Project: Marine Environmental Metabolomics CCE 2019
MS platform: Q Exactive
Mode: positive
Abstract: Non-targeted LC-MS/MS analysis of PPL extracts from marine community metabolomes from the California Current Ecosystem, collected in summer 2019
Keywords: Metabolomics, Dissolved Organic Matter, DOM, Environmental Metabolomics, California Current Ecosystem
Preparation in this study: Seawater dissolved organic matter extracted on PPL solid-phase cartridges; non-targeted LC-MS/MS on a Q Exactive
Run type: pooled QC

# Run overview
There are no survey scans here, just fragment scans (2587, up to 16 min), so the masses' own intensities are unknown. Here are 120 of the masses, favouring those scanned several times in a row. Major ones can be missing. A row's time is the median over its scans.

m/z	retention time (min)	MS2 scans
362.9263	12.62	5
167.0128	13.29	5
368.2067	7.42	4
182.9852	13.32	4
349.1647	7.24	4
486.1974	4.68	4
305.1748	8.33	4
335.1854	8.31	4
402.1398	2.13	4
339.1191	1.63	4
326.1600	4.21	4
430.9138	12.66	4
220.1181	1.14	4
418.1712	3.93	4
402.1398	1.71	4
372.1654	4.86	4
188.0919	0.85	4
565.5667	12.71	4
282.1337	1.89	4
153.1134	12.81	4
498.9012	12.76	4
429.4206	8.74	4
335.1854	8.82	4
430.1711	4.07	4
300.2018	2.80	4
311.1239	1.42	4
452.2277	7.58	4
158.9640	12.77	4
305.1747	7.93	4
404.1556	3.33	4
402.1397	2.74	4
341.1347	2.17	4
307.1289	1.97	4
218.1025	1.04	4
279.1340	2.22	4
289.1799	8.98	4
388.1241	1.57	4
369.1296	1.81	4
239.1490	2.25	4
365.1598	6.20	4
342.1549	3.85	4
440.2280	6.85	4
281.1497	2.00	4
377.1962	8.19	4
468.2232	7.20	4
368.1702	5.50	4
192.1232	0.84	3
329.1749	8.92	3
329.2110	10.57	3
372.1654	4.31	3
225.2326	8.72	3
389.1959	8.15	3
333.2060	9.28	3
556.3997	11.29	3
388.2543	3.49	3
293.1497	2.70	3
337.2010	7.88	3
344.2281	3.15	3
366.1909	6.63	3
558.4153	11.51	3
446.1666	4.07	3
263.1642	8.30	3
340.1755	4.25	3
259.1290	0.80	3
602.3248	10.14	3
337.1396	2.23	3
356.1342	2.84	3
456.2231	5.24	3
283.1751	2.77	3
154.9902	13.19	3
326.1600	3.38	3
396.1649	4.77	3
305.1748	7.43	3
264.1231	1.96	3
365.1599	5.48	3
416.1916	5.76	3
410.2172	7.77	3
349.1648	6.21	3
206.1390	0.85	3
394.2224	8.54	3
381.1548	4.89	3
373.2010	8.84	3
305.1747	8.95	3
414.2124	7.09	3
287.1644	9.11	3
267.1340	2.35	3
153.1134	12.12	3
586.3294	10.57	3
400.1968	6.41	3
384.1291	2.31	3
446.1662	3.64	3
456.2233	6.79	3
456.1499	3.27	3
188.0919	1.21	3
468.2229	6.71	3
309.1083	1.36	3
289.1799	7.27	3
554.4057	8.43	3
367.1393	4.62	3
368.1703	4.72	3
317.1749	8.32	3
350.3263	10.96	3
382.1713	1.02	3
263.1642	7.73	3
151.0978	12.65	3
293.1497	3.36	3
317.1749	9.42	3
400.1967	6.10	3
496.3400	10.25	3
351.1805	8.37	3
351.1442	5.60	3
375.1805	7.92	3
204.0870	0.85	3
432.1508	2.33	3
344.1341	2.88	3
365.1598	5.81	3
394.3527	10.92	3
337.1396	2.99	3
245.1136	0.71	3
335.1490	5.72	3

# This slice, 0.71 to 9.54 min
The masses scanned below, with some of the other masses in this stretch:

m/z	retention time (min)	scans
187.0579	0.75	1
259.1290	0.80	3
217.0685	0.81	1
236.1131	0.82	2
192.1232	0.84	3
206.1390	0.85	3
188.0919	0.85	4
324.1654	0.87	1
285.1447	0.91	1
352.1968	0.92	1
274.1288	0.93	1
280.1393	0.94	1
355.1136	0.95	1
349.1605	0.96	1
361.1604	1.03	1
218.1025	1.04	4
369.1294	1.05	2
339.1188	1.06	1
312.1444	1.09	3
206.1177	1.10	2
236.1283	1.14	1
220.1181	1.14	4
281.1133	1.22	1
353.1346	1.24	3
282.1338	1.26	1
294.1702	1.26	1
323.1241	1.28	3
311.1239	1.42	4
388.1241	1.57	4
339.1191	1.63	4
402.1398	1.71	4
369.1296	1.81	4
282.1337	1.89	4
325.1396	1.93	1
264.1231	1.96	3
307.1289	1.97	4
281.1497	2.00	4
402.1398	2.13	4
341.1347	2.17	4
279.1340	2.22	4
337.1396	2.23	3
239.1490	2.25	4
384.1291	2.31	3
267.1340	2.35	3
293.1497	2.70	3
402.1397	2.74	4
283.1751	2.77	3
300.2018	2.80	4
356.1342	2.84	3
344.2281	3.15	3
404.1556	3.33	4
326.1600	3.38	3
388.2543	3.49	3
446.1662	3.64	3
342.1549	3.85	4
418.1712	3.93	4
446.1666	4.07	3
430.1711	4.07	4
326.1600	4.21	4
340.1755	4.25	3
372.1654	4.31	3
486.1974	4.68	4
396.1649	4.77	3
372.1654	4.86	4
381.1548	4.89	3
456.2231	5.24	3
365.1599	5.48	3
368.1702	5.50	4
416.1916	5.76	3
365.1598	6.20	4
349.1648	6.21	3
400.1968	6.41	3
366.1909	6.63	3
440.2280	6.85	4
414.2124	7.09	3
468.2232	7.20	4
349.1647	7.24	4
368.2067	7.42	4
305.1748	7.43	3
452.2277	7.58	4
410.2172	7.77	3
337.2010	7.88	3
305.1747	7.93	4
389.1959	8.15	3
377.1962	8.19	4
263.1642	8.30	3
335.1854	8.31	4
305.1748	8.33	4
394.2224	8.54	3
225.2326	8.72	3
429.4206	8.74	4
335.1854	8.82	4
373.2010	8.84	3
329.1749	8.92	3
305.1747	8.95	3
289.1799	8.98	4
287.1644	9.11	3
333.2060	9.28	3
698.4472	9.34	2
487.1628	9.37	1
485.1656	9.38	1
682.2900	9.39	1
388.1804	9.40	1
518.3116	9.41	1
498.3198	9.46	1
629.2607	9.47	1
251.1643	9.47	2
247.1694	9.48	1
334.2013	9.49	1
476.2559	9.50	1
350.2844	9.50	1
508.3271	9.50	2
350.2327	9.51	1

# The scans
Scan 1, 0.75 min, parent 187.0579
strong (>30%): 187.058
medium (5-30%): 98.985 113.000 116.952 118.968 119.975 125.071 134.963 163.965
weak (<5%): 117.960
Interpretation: No annotation.

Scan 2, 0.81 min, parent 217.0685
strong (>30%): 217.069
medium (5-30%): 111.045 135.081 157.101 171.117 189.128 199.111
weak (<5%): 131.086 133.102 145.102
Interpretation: Tentative composition C7H14NaO6+. This scan alone may not settle the call.

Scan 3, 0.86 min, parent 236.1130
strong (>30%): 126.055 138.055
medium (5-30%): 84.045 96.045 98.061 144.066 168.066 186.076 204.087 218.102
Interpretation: [M+H]+ of C9H17NO6; probably Methyl 2-acetamido-2-deoxy-glucopyranoside, COC1OC(CO)C(O)C(O)C1NC(C)=O or a near isomer. Confidence 0.78. Class: Organooxygen compounds.
Fragment ions: 84.045 C4H6NO+; 96.045 C5H6NO+; 98.061 C5H8NO+; 126.055 C6H8NO2+; 138.055 C7H8NO2+; 144.066 C6H10NO3+ (loss of C3H8O3); 168.066 C8H10NO3+; 186.076 C8H12NO4+; 204.087 C8H14NO5+ (loss of CH4O)

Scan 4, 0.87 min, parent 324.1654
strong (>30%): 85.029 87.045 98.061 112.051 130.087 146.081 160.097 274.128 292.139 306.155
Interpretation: The ion is C13H26NO8+. This scan alone may not settle the call. Confidence 0.97.
Fragment ions: 85.029 C4H5O2+; 87.045 C4H7O2+; 98.061 C5H8NO+; 130.087 C6H12NO2+; 146.081 C6H12NO3+; 160.097 C7H14NO3+; 292.139 C12H22NO7+ (loss of CH4O); 306.155 C13H24NO7+ (loss of H2O)

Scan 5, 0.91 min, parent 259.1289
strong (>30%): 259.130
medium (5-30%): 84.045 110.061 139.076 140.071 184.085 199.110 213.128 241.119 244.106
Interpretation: Tentative composition C11H19N2O5+. Confidence 0.86.
Fragment ions: 84.045 C4H6NO+; 110.061 C6H8NO+; 139.076 C8H11O2+; 140.071 C7H10NO2+; 184.085 C8H12N2O3+•; 241.119 C11H17N2O4+ (loss of H2O); 244.106 C10H16N2O5+•; 259.130 C11H19N2O5+ precursor

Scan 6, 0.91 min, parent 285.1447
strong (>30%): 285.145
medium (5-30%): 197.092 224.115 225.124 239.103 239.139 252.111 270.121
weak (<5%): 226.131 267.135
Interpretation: [M+H]+ of C13H20N2O5, probably Palythene, CC=CNC1=C(OC)C(=NCC(=O)O)CC(O)(CO)C1. Confidence 0.75. Class: Carboxylic acids and derivatives.
Fragment ions: 197.092 C9H13N2O3+ (loss of C4H8O2); 225.124 C11H17N2O3+ (loss of C2H4O2); 239.103 C11H15N2O4+ (loss of C2H6O); 252.111 C12H16N2O4+•; 267.135 C13H19N2O4+ (loss of H2O); 270.121 C12H18N2O5+•; 285.145 C13H21N2O5+ precursor
Chance of each structure for C13H20N2O5 [M+H]+: Palythene, CC=CNC1=C(OC)C(=NCC(=O)O)CC(O)(CO)C1 0.75; other 0.25

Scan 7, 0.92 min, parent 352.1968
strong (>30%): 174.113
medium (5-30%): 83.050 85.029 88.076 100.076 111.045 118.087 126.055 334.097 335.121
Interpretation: Candidate ion formulas, none certain: C15H30NO8+ 0.63. If C15H30NO8+: assigned ions: 174.113 C8H16NO3+, 111.045 C6H7O2+, 85.029 C4H5O2+, 83.050 C5H7O+.

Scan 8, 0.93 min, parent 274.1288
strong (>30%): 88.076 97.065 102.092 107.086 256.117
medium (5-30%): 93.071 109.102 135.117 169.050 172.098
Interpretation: Tentative composition C12H20NO6+. Confidence 0.79.
Fragment ions: 88.076 C4H10NO+; 93.071 C7H9+; 97.065 C6H9O+; 102.092 C5H12NO+; 107.086 C8H11+; 109.102 C8H13+; 135.117 C10H15+; 169.050 C8H9O4+; 172.098 C8H14NO3+

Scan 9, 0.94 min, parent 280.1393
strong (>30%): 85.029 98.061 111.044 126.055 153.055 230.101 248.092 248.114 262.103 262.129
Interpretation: Tentative composition C11H22NO7+. Confidence 0.84.
Fragment ions: 85.029 C4H5O2+; 98.061 C5H8NO+; 111.044 C6H7O2+; 126.055 C6H8NO2+; 153.055 C8H9O3+; 248.114 C10H18NO6+ (loss of CH4O); 262.129 C11H20NO6+ (loss of H2O)
Chance of each structure for C11H21NO7 [M+H]+: COC1OC(C)C(NC(=O)C(O)CCO)C(O)C1O 0.18; CC(C)(C)OC(=O)NC1C(O)OC(CO)C(O)C1O 0.11; CC(=O)NC1C(C)OC(OC(CO)CO)C(O)C1O 0.07; COCCOC1OC(CO)C(O)C(O)C1NC(C)=O 0.06; COC1C(O)OC(C)C(NC(=O)C(O)CCO)C1O 0.03; other 0.55

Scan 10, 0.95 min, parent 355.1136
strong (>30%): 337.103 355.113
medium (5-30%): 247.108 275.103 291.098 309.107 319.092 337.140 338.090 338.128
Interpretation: Likely formula C15H18N2O8 ([M+H]+, ion C15H19N2O8+).

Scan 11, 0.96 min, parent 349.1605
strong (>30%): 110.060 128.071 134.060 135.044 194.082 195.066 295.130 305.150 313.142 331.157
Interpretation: Likely formula C14H24N2O8 ([M+H]+, ion C14H25N2O8+). Confidence 0.87.
Fragment ions: 110.060 C6H8NO+; 128.071 C6H10NO2+; 134.060 C8H8NO+; 135.044 C8H7O2+; 295.130 C14H19N2O5+ (loss of 3 H2O)

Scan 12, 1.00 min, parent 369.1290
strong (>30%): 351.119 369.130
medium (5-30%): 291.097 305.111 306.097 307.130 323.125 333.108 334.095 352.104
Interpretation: Tentative composition C16H21N2O8+. This scan alone may not settle the call.

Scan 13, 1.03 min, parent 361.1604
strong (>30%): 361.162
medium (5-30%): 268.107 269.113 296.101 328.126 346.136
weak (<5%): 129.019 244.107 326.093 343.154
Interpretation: Likely formula C15H24N2O8 ([M+H]+, ion C15H25N2O8+).

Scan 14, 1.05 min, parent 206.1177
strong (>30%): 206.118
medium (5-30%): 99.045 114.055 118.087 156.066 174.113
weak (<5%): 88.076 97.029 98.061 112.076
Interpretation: Tentative composition C12H16NO2+. Confidence 0.81.
Fragment ions: 88.076 C4H10NO+; 97.029 C5H5O2+; 98.061 C5H8NO+; 99.045 C5H7O2+; 112.076 C6H10NO+ (loss of C6H6O); 114.055 C5H8NO2+ (loss of C7H8); 118.087 C5H12NO2+ (loss of C7H4); 206.118 C12H16NO2+ precursor

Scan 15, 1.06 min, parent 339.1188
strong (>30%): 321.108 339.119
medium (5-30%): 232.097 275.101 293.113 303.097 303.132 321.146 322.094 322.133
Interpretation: Likely formula C15H18N2O7 ([M+H]+, ion C15H19N2O7+). Confidence 0.86.
Fragment ions: 232.097 C13H14NO3+; 275.101 C11H17NO7+•; 321.108 C15H17N2O6+ (loss of H2O); 322.094 C15H16NO7+ (loss of NH3); 339.119 C15H19N2O7+ precursor

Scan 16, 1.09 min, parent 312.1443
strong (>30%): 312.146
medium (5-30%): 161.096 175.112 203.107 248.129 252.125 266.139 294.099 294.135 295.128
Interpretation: Likely formula C15H21NO6 ([M+H]+, ion C15H22NO6+). Confidence 0.90.
Fragment ions: 161.096 C11H13O+; 175.112 C12H15O+; 203.107 C13H15O2+; 248.129 C14H18NO3+ (loss of CH2O2 + H2O); 252.125 C13H18NO4+ (loss of C2H4O2); 266.139 C14H20NO4+ (loss of CH2O2); 294.135 C15H20NO5+ (loss of H2O); 312.146 C15H22NO6+ precursor

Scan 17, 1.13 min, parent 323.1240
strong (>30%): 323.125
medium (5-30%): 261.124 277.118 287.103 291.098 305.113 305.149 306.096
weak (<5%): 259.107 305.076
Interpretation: The ion is C15H19N2O6+.

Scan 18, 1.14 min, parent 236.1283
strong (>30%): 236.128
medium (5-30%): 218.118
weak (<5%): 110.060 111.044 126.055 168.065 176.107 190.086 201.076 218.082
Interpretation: Tentative composition C13H18NO3+. Confidence 0.79.
Fragment ions: 110.060 C6H8NO+; 111.044 C6H7O2+; 126.055 C6H8NO2+; 176.107 C11H14NO+ (loss of C2H4O2); 218.118 C13H16NO2+ (loss of H2O); 236.128 C13H18NO3+ precursor
Chance of each structure for C13H17NO3 [M+H]+: Virosine B, O=C1C=C2CC3C(O)CC2(O1)C1CCCCN31 0.10; other 0.90

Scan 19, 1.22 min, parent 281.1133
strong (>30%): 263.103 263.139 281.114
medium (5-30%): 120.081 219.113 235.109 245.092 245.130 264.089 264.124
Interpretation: The ion is C13H17N2O5+. This scan alone may not settle the call. Confidence 0.93.
Fragment ions: 120.081 C8H10N+; 219.113 C12H15N2O2+ (loss of CH2O3); 235.109 C12H15N2O3+ (loss of CH2O2); 245.092 C13H13N2O3+ (loss of 2 H2O); 263.103 C13H15N2O4+ (loss of H2O); 264.089 C13H14NO5+ (loss of NH3); 281.114 C13H17N2O5+ precursor

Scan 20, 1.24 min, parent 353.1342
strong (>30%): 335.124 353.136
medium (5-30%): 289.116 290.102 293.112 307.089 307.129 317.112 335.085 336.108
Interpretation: Tentative composition C16H21N2O7+. Confidence 0.75.
Fragment ions: 289.116 C12H19NO7+•; 290.102 C15H16NO5+ (loss of CH5NO2); 307.129 C15H19N2O5+ (loss of CH2O2); 335.124 C16H19N2O6+ (loss of H2O); 336.108 C16H18NO7+ (loss of NH3); 353.136 C16H21N2O7+ precursor

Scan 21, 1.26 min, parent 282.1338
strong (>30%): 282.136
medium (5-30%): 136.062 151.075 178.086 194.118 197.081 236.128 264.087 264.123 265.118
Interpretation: Likely formula C14H19NO5 ([M+H]+, ion C14H20NO5+). Confidence 0.90.
Fragment ions: 136.062 C4H10NO4+; 151.075 C9H11O2+; 178.086 C10H12NO2+; 194.118 C11H16NO2+ (loss of C3H4O3); 197.081 C10H13O4+ (loss of C4H7NO); 236.128 C13H18NO3+ (loss of CH2O2); 264.123 C14H18NO4+ (loss of H2O); 282.136 C14H20NO5+ precursor

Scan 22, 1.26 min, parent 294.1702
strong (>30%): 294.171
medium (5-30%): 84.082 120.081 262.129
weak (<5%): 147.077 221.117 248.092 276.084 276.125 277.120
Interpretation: Tentative composition C16H24NO4+. Confidence 0.83.
Fragment ions: 84.082 C5H10N+; 120.081 C8H10N+; 221.117 C13H17O3+ (loss of C3H7NO); 294.171 C16H24NO4+ precursor

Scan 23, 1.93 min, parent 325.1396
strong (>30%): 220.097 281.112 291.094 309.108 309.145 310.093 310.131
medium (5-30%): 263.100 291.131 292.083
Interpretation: The ion is C15H21N2O6+. This scan alone may not settle the call. Confidence 0.96.
Fragment ions: 220.097 C12H14NO3+

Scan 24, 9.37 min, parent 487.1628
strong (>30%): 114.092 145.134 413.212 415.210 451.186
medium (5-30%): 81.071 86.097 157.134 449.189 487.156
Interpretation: Small ions: 114.092 C6H12NO+, 86.097 C5H12N+, 81.071 C6H9+. Often a marker: 86.097 (leucine or isoleucine immonium); isomers are possible.

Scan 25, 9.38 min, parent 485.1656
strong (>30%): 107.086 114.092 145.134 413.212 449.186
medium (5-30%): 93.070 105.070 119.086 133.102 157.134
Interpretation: Small ions: 157.134 C8H17N2O+, 145.134 C7H17N2O+, 119.086 C9H11+, 114.092 C6H12NO+, 107.086 C8H11+, 105.070 C8H9+, 93.070 C7H9+.

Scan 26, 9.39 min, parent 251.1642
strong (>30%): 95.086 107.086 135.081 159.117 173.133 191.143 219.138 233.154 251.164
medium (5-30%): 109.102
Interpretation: Neutral losses: H2O to 233.154, CH4O to 219.138, C2H4O2 to 191.143. Small ions: 173.133 C13H17+, 159.117 C12H15+, 135.081 C9H11O+, 109.102 C8H13+, 107.086 C8H11+, 95.086 C7H11+.

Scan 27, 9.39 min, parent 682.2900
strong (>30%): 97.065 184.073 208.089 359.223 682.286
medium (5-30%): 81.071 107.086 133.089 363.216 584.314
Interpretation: Neutral losses: H3PO4 to 584.314. Small ions: 107.086 C8H11+, 97.065 C6H9O+, 81.071 C6H9+.

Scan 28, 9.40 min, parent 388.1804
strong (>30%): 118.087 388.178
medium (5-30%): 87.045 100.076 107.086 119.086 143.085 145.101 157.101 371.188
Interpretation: Small ions: 157.101 C12H13+, 119.086 C9H11+, 118.087 C5H12NO2+, 107.086 C8H11+, 100.076 C5H10NO+, 87.045 C4H7O2+.

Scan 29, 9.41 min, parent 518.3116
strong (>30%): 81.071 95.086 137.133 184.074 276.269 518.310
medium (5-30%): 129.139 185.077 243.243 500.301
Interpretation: Small ions: 137.133 C10H17+, 129.139 C7H17N2+, 95.086 C7H11+, 81.071 C6H9+.

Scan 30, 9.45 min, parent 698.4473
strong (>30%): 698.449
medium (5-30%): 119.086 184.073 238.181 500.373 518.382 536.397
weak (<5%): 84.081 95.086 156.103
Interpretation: Neutral losses: C6H10O5 to 536.397. Small ions: 156.103 C8H14NO2+, 119.086 C9H11+, 95.086 C7H11+, 84.081 C5H10N+. Often a marker: 84.081 (lysine or pipecolate immonium); isomers are possible.

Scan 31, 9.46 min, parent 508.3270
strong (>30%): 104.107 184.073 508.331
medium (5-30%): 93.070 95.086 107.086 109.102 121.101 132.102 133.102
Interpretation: Small ions: 132.102 C6H14NO2+, 121.101 C9H13+, 109.102 C8H13+, 107.086 C8H11+, 104.107 C5H14NO+, 95.086 C7H11+, 93.070 C7H9+. Often a marker: 104.107 (choline); isomers are possible.

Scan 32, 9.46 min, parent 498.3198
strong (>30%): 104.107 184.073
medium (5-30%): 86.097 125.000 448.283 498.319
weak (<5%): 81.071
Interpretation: A weak lead: LPC 15:0;O, C23H48NO8P, [M+H]+. Confidence 0.85.
Fragment ions: 81.071 C6H9+; 86.097 C5H12N+; 104.107 C5H14NO+; 125.000 C2H6O4P+; 184.073 C5H15NO4P+; 448.283 C22H43NO6P+; 498.319 C23H49NO8P+ precursor

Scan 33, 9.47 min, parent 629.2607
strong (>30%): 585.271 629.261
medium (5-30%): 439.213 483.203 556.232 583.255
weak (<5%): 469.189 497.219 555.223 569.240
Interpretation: Likely formula C34H36N4O8 ([M+H]+, ion C34H37N4O8+).

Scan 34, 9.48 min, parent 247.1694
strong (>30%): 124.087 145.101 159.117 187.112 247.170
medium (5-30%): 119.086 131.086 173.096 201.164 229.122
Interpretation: The ion is C16H23O2+. Confidence 1.00.
Fragment ions: 119.086 C9H11+; 131.086 C10H11+; 159.117 C12H15+ (loss of C4H8O2); 173.096 C12H13O+ (loss of C4H10O); 187.112 C13H15O+ (loss of C3H8O); 201.164 C15H21+ (loss of CH2O2); 247.170 C16H23O2+ precursor

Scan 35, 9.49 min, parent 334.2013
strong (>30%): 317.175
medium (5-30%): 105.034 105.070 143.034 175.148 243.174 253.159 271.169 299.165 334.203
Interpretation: Likely formula C19H24O4 ([M+NH4]+, ion C19H28NO4+).

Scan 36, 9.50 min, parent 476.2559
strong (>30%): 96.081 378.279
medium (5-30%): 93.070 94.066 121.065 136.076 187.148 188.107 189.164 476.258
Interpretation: Neutral losses: H3PO4 to 378.279. Small ions: 136.076 C8H10NO+, 121.065 C8H9O+, 96.081 C6H10N+, 94.066 C6H8N+, 93.070 C7H9+. Often a marker: 136.076 (tyrosine immonium); isomers are possible.

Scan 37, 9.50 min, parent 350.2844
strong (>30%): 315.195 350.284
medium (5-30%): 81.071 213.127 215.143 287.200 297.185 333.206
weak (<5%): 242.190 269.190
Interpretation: Small ions: 81.071 C6H9+.

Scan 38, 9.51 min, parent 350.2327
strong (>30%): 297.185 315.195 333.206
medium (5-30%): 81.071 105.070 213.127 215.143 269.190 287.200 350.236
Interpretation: Likely formula C20H28O4 ([M+NH4]+, ion C20H32NO4+).

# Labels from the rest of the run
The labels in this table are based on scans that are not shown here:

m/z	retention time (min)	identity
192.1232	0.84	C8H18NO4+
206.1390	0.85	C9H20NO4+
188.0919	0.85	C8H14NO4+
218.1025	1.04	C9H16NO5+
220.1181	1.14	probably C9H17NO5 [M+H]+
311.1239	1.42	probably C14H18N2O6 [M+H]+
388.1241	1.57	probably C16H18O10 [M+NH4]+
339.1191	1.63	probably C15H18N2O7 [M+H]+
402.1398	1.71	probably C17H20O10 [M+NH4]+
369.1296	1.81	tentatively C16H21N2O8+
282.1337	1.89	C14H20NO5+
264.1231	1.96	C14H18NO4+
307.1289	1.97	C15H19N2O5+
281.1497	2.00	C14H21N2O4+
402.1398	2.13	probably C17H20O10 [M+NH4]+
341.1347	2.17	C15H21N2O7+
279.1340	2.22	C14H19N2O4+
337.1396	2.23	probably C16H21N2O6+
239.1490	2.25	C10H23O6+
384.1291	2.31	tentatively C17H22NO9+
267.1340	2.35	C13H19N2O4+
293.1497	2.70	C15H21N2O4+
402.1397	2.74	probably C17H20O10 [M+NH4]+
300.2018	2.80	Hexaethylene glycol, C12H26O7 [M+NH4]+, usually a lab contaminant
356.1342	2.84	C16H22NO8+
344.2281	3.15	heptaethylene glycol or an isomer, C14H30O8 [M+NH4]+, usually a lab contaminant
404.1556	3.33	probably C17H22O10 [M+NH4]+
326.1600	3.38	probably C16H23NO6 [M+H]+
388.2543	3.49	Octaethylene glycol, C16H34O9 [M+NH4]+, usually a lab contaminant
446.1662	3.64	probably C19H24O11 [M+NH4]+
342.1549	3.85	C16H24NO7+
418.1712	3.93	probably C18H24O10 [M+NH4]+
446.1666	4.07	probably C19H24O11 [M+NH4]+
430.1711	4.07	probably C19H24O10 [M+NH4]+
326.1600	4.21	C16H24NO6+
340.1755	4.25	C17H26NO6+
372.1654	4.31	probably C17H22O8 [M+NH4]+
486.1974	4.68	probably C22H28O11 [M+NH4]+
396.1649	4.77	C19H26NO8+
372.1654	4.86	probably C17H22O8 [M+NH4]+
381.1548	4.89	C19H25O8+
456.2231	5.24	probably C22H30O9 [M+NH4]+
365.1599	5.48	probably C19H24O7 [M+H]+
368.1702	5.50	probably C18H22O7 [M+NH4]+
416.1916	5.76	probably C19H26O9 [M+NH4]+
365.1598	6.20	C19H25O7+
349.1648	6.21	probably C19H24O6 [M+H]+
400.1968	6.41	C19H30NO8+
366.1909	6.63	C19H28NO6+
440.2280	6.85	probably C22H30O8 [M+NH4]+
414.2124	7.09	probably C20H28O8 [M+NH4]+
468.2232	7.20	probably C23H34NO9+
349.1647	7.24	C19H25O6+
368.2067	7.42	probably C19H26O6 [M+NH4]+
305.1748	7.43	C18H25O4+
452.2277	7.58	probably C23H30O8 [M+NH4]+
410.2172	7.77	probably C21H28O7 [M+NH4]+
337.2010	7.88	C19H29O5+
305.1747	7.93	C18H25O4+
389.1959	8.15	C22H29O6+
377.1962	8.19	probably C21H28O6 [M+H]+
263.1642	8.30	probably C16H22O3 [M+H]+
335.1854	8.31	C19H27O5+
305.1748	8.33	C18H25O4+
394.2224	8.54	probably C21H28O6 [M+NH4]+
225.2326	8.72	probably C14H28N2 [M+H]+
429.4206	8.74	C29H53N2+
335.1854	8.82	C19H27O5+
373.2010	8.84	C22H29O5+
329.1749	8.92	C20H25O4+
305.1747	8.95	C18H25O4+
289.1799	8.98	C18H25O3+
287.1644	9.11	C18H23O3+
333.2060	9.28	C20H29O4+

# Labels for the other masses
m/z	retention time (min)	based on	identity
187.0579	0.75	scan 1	unassigned
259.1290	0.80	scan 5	tentatively C11H19N2O5+
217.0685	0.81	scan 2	tentatively C7H14NaO6+
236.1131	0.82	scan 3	likely Methyl 2-acetamido-2-deoxy-glucopyranoside or an isomer, C9H17NO6 [M+H]+
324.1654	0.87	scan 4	probably C13H26NO8+
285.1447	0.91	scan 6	likely Palythene, C13H20N2O5 [M+H]+
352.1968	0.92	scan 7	unassigned
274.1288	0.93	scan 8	tentatively C12H20NO6+
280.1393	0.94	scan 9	tentatively C11H22NO7+
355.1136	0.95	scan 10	probably C15H18N2O8 [M+H]+
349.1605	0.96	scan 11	probably C14H24N2O8 [M+H]+
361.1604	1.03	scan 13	probably C15H24N2O8 [M+H]+
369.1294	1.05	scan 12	tentatively C16H21N2O8+
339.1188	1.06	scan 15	probably C15H18N2O7 [M+H]+
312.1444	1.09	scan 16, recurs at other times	probably C15H21NO6 [M+H]+ (perhaps background, or a peak's tail)
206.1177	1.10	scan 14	tentatively C12H16NO2+
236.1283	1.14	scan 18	tentatively C13H18NO3+
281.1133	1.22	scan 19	probably C13H17N2O5+
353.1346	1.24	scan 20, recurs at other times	tentatively C16H21N2O7+ (perhaps background, or a peak's tail)
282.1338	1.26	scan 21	probably C14H19NO5 [M+H]+
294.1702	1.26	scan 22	tentatively C16H24NO4+
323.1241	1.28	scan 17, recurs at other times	probably C15H19N2O6+ (perhaps background, or a peak's tail)
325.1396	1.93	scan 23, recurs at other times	probably C15H21N2O6+ (perhaps background, or a peak's tail)
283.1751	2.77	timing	probably [M+H]+ of the molecule that gives 300.2018 (Hexaethylene glycol), usually a lab contaminant
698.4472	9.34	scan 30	unassigned
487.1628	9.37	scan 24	unassigned
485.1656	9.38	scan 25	unassigned
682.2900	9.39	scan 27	unassigned
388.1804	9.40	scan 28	unassigned
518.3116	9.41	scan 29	unassigned
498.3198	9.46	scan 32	tentatively LPC 15:0;O, C23H48NO8P [M+H]+
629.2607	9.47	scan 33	probably C34H36N4O8 [M+H]+
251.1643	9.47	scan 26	unassigned
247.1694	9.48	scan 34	C16H23O2+
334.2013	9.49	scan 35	probably C19H24O4 [M+NH4]+
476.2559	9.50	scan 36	unassigned
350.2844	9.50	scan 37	unassigned
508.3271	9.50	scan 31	unassigned
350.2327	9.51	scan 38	probably C20H28O4 [M+NH4]+

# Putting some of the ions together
- At 2.80 min, 2 masses probably come from one molecule, Hexaethylene glycol (C12H26O7), usually a lab contaminant: 300.2018 [M+NH4]+ and 283.1751 [M+H]+.